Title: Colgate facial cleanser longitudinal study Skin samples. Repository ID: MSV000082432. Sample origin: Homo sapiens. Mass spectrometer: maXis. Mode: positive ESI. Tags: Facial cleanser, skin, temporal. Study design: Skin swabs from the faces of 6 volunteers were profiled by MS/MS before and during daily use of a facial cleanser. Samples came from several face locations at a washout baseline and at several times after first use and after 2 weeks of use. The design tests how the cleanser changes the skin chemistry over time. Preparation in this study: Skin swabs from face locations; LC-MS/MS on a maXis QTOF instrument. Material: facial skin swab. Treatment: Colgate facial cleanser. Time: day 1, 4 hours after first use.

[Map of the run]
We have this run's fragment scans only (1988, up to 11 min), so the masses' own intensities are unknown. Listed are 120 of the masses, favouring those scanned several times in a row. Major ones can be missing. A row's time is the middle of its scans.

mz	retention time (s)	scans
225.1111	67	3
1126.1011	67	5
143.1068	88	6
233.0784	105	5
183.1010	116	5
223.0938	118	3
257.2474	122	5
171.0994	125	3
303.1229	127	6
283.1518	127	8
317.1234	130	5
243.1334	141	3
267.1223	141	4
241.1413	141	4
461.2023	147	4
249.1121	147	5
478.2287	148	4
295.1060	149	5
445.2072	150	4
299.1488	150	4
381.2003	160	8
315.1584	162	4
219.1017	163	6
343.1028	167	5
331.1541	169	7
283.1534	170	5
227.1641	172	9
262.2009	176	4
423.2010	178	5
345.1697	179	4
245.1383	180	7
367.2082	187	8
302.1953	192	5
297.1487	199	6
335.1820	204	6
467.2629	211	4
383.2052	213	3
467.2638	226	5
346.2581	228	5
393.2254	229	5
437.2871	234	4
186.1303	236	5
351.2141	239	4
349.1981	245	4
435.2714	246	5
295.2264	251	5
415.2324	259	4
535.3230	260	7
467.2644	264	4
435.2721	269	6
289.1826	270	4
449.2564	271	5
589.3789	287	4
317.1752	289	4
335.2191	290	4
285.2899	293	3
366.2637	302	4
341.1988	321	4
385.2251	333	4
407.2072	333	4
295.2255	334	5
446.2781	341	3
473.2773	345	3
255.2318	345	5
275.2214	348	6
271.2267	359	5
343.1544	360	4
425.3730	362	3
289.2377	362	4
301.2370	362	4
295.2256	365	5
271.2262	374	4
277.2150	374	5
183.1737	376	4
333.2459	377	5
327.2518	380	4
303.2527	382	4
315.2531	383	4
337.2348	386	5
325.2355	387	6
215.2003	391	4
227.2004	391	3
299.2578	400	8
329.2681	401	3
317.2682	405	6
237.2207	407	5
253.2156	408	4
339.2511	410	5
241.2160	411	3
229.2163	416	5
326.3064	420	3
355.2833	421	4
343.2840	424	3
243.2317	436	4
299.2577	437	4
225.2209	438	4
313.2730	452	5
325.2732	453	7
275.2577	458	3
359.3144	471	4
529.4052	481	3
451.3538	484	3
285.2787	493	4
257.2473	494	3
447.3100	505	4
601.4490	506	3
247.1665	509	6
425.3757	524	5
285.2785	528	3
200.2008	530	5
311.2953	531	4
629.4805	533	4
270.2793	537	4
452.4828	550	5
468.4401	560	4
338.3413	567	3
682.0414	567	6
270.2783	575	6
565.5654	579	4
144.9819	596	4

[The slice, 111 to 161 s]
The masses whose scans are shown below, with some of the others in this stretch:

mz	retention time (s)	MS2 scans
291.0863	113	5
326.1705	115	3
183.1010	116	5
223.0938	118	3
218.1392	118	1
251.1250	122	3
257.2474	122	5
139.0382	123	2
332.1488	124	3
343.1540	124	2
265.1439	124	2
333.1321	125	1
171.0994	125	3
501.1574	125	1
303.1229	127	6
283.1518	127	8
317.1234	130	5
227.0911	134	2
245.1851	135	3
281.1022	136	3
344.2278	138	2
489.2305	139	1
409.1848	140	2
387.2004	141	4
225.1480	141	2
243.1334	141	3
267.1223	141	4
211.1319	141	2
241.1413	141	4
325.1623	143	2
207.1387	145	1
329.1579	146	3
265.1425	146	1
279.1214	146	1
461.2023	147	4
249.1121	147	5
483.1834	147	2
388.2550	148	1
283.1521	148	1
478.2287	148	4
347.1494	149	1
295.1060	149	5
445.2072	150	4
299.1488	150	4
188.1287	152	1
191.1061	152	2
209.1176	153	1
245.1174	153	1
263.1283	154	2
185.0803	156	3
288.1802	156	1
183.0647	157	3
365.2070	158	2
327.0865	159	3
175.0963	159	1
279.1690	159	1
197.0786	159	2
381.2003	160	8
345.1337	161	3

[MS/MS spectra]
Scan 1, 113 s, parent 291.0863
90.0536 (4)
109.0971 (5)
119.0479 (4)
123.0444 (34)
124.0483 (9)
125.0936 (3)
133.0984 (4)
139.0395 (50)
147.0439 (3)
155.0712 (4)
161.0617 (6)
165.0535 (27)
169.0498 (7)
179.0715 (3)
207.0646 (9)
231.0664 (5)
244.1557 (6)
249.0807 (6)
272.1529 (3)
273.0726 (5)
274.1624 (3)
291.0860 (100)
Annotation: Tentative: epicatechin (C15H14O6, [M+H]+), Oc1cc(O)c2c(c1)OC(c1ccc(O)c(O)c1)C(O)C2, or a close isomer. The spectrum does not separate it from 3`,4,4`,5,7-Pentahydroxyflavan (Oc1cc(O)c2c(c1)OC(c1ccc(O)c(O)c1)CC2O).
Annotated peaks: 119.0479: C8H7O+ | 123.0444: C7H7O2+ | 139.0395: C7H7O3+ | 147.0439: C9H7O2+ | 165.0535: C9H9O3+ | 169.0498: C8H9O4+ | 179.0715: C10H11O3+ | 207.0646: C11H11O4+ | 291.0860: C15H15O6+ precursor

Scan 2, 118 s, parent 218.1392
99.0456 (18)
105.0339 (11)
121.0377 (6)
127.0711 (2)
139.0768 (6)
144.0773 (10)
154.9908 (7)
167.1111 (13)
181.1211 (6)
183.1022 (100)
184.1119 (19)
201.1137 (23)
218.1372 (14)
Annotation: Composition C10H20NO4+; not identified further. Confidence 0.98.
Annotated peaks: 105.0339: C7H5O+ | 183.1022: C10H15O3+ | 218.1372: C10H20NO4+ precursor

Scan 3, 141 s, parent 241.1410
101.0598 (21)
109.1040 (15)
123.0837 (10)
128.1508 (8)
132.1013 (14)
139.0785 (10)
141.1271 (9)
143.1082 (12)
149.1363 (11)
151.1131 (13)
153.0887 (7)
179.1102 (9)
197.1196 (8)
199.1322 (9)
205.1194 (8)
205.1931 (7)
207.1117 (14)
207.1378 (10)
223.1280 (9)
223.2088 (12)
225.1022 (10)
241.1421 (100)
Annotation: Precursor loses 2 H2O to 205.1194.

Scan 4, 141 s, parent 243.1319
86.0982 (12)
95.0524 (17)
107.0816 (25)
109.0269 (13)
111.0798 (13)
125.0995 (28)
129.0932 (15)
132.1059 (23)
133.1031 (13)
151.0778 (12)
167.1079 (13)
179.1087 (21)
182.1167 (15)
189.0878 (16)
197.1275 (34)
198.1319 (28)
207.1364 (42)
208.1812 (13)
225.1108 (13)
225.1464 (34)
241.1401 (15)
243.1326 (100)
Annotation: Composition C11H19N2O4+; not identified further. A better scan would help confirm this. Much of the strong signal is not assigned to this ion.

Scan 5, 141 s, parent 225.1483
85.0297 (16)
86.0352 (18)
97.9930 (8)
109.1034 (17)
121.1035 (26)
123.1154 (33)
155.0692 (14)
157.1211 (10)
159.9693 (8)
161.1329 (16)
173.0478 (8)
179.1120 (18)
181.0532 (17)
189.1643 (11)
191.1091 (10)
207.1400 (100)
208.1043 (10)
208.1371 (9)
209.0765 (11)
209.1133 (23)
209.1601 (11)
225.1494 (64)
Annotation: Likely formula C13H20O3 ([M+H]+, ion C13H21O3+).

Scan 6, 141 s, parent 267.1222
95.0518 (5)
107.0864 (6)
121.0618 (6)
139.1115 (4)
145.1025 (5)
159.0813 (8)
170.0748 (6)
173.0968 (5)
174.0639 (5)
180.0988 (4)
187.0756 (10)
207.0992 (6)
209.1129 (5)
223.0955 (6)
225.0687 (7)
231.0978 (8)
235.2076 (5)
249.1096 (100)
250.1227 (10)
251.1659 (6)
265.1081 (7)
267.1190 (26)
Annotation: Likely formula C14H18O5 ([M+H]+, ion C14H19O5+). Confidence 0.77.
Annotated peaks: 107.0864: C8H11+ | 139.1115: C9H15O+ | 159.0813: C11H11O+ | 173.0968: C12H13O+ | 187.0756: C12H11O2+ | 223.0955: C12H15O4+ | 249.1096: C14H17O4+

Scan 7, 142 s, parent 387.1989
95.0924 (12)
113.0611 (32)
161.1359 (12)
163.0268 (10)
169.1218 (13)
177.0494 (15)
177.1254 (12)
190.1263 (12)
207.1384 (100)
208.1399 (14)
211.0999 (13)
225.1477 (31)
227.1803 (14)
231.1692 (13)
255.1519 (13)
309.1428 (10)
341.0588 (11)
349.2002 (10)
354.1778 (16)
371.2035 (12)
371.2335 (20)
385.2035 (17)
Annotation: Composition C19H31O8+; not identified further. A better scan would help confirm this.

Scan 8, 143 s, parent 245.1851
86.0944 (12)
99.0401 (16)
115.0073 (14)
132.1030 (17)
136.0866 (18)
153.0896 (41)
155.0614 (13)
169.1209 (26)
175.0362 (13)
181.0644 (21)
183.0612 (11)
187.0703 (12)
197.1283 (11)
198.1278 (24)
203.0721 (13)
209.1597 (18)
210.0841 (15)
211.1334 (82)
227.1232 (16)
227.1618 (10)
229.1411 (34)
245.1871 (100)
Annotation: Composition C12H25N2O3+; not identified further. A better scan would help confirm this. Much of the strong signal is not assigned to this ion.

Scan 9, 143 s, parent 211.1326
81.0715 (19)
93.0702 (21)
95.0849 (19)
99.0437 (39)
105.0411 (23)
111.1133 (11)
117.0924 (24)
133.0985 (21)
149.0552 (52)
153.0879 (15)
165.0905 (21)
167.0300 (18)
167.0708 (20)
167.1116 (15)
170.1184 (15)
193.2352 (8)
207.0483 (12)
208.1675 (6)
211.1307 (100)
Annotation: Likely formula C12H18O3 ([M+H]+, ion C12H19O3+).

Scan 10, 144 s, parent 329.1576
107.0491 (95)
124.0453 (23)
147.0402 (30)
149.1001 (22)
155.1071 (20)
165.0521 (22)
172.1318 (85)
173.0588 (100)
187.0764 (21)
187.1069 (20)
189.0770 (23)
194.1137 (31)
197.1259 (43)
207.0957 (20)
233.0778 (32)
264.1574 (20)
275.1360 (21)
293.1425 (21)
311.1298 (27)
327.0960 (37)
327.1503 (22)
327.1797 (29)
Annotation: Best ion formula, uncertain: C16H25O7+. A better scan would help confirm this. Much of the strong signal is not assigned to this ion.

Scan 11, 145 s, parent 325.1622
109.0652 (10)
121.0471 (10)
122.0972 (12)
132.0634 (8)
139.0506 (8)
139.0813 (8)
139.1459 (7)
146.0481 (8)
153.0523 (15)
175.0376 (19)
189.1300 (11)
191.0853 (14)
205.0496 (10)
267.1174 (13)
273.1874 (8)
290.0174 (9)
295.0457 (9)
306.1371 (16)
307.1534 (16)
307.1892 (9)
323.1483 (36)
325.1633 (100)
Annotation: Precursor loses H2O to 307.1534. By mass alone: 122.0972 C8H12N+.

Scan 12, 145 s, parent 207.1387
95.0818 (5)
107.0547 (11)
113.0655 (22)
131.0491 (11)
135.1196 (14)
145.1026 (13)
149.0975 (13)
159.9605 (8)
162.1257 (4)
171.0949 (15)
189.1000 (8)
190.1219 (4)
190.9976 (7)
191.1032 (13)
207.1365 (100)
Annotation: Best ion formula, uncertain: C13H19O2+. A better scan would help confirm this.

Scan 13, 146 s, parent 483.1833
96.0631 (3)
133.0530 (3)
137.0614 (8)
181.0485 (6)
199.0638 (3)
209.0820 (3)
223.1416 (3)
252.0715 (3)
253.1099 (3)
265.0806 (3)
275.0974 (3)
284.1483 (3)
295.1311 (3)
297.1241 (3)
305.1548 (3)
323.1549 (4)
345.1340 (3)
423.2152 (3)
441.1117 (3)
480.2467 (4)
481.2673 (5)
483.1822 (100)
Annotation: Best ion formula, uncertain: C21H32NaO11+. Another ion of the same compound would help confirm this.

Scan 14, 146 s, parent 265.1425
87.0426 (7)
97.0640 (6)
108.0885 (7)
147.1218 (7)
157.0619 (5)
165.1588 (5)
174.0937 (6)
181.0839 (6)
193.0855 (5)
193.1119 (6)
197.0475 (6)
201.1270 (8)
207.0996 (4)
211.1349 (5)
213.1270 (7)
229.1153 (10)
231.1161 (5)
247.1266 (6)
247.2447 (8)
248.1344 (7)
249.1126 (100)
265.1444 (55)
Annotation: Best ion formula, uncertain: C15H21O4+. Confidence 0.58.
Annotated peaks: 87.0426: C4H7O2+ | 97.0640: C6H9O+ | 193.0855: C11H13O3+ | 201.1270: C14H17O+ | 249.1126: C14H17O4+ | 265.1444: C15H21O4+ precursor

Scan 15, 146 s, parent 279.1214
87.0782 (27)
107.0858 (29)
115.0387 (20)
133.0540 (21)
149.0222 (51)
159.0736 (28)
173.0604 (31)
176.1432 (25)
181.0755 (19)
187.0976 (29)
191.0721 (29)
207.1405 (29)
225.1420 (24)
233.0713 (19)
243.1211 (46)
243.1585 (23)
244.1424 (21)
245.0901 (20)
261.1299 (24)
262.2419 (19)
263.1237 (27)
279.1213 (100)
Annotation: Best ion formula, uncertain: C15H19O5+. Much of the strong signal is not assigned to this ion.

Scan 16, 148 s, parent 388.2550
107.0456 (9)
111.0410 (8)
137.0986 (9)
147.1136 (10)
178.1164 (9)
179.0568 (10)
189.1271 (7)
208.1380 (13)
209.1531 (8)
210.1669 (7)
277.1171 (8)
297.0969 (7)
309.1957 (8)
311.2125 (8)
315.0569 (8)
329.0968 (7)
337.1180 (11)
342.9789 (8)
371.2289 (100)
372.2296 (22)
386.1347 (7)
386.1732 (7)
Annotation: Likely Octaethylene glycol, OCCOCCOCCOCCOCCOCCOCCOCCO (C16H34O9, [M+NH4]+). A better scan would help confirm this. Confidence 0.80.
Structure candidates for C16H34O9 [M+NH4]+, most likely first: Octaethylene glycol, OCCOCCOCCOCCOCCOCCOCCOCCO (0.80) | none of these (0.20)
Annotated peaks: 189.1271: C13H17O+ | 209.1531: C13H21O2+ | 371.2289: C16H35O9+

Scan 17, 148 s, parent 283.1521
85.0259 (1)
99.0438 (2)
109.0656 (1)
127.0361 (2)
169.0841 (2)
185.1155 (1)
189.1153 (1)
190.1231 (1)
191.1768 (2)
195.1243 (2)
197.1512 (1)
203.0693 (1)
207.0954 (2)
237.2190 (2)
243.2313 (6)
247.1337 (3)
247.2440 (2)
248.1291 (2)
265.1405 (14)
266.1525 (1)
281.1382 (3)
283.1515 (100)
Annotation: Best ion formula, uncertain: C15H23O5+. A better scan would help confirm this.

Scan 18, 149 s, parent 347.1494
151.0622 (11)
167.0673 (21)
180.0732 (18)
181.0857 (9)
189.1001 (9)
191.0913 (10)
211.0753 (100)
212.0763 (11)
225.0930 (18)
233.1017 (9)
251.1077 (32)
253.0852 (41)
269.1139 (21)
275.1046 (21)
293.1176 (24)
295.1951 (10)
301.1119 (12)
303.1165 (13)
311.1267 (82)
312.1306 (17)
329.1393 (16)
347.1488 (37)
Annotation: Likely formula C19H22O6 ([M+H]+, ion C19H23O6+). Confidence 0.77.
Structure candidates for C19H22O6 [M+H]+, most likely first: Oc1ccc2cc1-c1cc(ccc1O)CC(O)C(O)CC(O)C(O)C2 (0.15) | none of these (0.85)
Annotated peaks: 181.0857: C10H13O3+ | 191.0913: C8H15O5+ | 211.0753: C14H11O2+ | 233.1017: C10H17O6+ | 251.1077: C17H15O2+ | 253.0852: C16H13O3+ | 275.1046: C19H15O2+ | 293.1176: C19H17O3+ | 311.1267: C19H19O4+ | 329.1393: C19H21O5+ | 347.1488: C19H23O6+ precursor

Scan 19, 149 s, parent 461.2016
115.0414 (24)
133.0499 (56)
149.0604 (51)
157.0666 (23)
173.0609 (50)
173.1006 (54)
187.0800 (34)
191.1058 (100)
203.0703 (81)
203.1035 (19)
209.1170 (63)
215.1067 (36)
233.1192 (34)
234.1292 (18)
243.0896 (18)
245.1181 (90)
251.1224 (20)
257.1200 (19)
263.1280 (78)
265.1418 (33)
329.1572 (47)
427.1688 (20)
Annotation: [M+H]+ of C21H32O11; probably CC(CCc1ccc(O)cc1)OC1OC(COC2OCC(O)(CO)C2O)C(O)C(O)C1O or a near isomer. Confidence 0.77.
Structure candidates for C21H32O11 [M+H]+, most likely first: CC(CCc1ccc(O)cc1)OC1OC(COC2OCC(O)(CO)C2O)C(O)C(O)C1O (0.20) | CC(CCc1ccc(O)cc1)OC1OC(COC2OC(CO)C(O)C2O)C(O)C(O)C1O (0.05) | none of these (0.75)
Annotated peaks: 133.0499: C5H9O4+ | 149.0604: C9H9O2+ | 173.0609: C11H9O2+ | 191.1058: C12H15O2+ | 203.0703: C12H11O3+ | 209.1170: C12H17O3+ | 215.1067: C14H15O2+ | 245.1181: C15H17O3+ | 263.1280: C15H19O4+ | 265.1418: C15H21O4+ | 329.1572: C16H25O7+

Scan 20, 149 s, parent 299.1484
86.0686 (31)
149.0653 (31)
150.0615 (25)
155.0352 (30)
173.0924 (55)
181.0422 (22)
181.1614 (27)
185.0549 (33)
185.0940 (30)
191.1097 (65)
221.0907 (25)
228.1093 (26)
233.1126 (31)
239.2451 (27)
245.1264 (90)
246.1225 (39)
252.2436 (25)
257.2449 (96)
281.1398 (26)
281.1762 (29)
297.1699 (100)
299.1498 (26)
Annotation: Best ion formula, uncertain: C15H23O6+. A better scan would help confirm this. Much of the strong signal is not assigned to this ion.

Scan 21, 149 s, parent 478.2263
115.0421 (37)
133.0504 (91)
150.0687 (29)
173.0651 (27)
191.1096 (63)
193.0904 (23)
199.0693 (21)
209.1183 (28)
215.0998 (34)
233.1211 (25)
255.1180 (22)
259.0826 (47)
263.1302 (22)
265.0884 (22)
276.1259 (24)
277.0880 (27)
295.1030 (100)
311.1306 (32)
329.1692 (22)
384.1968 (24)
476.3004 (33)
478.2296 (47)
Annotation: Best ion formula, uncertain: C21H36NO11+. Confidence 0.58.
Annotated peaks: 133.0504: C5H9O4+ | 209.1183: C12H17O3+ | 255.1180: C20H15+ | 259.0826: C11H15O7+ | 295.1030: C11H19O9+ | 311.1306: C12H23O9+ | 478.2296: C21H36NO11+ precursor

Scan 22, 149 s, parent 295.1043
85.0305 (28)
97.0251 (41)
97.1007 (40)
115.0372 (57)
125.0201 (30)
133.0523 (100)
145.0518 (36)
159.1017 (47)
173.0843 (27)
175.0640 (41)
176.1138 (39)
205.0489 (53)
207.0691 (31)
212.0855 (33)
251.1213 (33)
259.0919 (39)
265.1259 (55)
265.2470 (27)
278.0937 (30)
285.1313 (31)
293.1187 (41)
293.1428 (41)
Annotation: Best ion formula, uncertain: C11H19O9+. A better scan would help confirm this. Much of the strong signal is not assigned to this ion.

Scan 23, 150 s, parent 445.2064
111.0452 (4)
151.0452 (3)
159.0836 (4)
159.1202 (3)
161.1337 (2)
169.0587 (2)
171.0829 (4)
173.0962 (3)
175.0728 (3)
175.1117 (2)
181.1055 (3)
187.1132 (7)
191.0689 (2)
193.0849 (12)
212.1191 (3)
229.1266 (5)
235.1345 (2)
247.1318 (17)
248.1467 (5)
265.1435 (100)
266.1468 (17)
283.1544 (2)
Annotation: [M+H]+ of C21H32O10; a weak lead is dihydrophaseic acid 4-O-glucoside, CC(C=CC1(O)C2(C)COC1(C)CC(OC1OC(CO)C(O)C(O)C1O)C2)=CC(=O)O or something close to it. Confidence 0.68. Class: Prenol lipids.
Annotated peaks: 193.0849: C11H13O3+ | 247.1318: C15H19O3+ | 265.1435: C15H21O4+

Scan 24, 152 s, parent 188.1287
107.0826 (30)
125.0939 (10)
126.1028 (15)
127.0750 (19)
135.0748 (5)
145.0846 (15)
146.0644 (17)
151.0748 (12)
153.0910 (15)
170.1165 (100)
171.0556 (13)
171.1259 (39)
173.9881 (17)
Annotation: Likely formula C9H17NO3 ([M+H]+, ion C9H18NO3+). Confidence 0.72.
Structure candidates for C9H17NO3 [M+H]+, most likely first: 8-amino-7-oxononanoic acid, CC(N)C(=O)CCCCCC(=O)O (0.17) | none of these (0.83)
Annotated peaks: 127.0750: C7H11O2+ | 145.0846: C7H13O3+ | 153.0910: C9H13O2+ | 170.1165: C9H16NO2+

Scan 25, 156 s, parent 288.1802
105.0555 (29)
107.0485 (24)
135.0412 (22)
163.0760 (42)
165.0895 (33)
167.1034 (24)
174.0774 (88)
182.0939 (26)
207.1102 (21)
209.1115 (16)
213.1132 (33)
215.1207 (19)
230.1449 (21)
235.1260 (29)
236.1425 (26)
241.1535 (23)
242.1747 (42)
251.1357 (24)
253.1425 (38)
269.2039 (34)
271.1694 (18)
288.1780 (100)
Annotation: Precursor loses H2O + NH3 to 253.1425, CH2O2 to 242.1747.

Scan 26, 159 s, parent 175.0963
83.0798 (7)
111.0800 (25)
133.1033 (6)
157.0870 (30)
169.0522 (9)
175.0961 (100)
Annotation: Likely formula C8H14O4 ([M+H]+, ion C8H15O4+). Confidence 0.91.
Structure candidates for C8H14O4 [M+H]+, most likely first: 2-[(2S,3R)-2-hydroxy-2-methyloxolan-3-yl]propanoic acid, CC(C(=O)O)C1CCOC1(C)O (0.25) | (2-hydroxy-3,5-dimethyloxan-4-yl) formate, CC1COC(O)C(C)C1OC=O (0.06) | none of these (0.69)
Annotated peaks: 111.0800: C7H11O+ | 157.0870: C8H13O3+ | 175.0961: C8H15O4+ precursor

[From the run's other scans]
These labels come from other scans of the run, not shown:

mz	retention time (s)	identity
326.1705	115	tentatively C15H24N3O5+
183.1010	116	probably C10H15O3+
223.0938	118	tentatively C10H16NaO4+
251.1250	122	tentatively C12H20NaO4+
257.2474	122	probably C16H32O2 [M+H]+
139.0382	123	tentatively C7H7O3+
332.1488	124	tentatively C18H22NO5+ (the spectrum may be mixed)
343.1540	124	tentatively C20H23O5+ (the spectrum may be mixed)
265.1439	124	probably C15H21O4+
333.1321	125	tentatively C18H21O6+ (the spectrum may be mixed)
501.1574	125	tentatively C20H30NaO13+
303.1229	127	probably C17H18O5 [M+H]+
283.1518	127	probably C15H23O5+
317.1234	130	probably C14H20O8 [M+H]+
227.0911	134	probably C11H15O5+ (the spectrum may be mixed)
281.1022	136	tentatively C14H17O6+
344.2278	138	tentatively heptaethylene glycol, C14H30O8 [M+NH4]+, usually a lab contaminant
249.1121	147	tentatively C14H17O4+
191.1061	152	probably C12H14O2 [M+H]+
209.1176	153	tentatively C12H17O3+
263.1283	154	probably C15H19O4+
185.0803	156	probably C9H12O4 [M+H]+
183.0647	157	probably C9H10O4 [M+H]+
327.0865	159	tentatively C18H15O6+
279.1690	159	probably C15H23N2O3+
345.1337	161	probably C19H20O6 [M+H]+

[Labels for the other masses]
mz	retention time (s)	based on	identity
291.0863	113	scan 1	tentatively epicatechin or an isomer, C15H14O6 [M+H]+
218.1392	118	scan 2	C10H20NO4+
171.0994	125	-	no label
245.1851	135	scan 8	probably C12H25N2O3+ (the spectrum may be mixed)
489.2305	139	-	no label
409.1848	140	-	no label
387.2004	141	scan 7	probably C19H31O8+
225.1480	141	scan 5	probably C13H20O3 [M+H]+
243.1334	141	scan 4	probably C11H19N2O4+ (the spectrum may be mixed)
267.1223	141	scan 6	probably C14H18O5 [M+H]+
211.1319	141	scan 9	probably C12H18O3 [M+H]+
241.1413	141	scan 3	no label
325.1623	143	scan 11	no label
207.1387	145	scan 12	tentatively C13H19O2+
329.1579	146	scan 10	tentatively C16H25O7+ (the spectrum may be mixed)
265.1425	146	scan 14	tentatively C15H21O4+
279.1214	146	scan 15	tentatively C15H19O5+ (the spectrum may be mixed)
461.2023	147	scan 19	likely CC(CCc1ccc(O)cc1)OC1OC(COC2OCC(O)(CO)C2O)C(O)C(O)C1O or an isomer, C21H32O11 [M+H]+
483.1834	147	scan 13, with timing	probably [M+Na]+ of the molecule that gives 461.2023 (C21H32O11)
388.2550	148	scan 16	likely Octaethylene glycol, C16H34O9 [M+NH4]+, usually a lab contaminant
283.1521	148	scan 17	tentatively C15H23O5+
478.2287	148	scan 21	tentatively C21H36NO11+
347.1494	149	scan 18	probably C19H22O6 [M+H]+
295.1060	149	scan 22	tentatively C11H19O9+ (the spectrum may be mixed)
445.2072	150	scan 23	tentatively dihydrophaseic acid 4-O-glucoside or an isomer, C21H32O10 [M+H]+
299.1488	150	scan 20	tentatively C15H23O6+ (the spectrum may be mixed)
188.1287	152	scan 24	probably C9H17NO3 [M+H]+
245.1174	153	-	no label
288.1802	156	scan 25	no label
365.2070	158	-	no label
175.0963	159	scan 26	probably C8H14O4 [M+H]+
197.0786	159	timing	probably [M+Na]+ of the molecule that gives 175.0963 (C8H14O4)
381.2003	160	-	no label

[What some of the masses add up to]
- At 147 s, 2 masses probably come from one molecule, likely CC(CCc1ccc(O)cc1)OC1OC(COC2OCC(O)(CO)C2O)C(O)C(O)C1O or an isomer (C21H32O11): 461.2023 [M+H]+ and 483.1834 [M+Na]+.
- At 159 s, 2 masses probably come from one molecule, C8H14O4: 175.0963 [M+H]+ and 197.0786 [M+Na]+.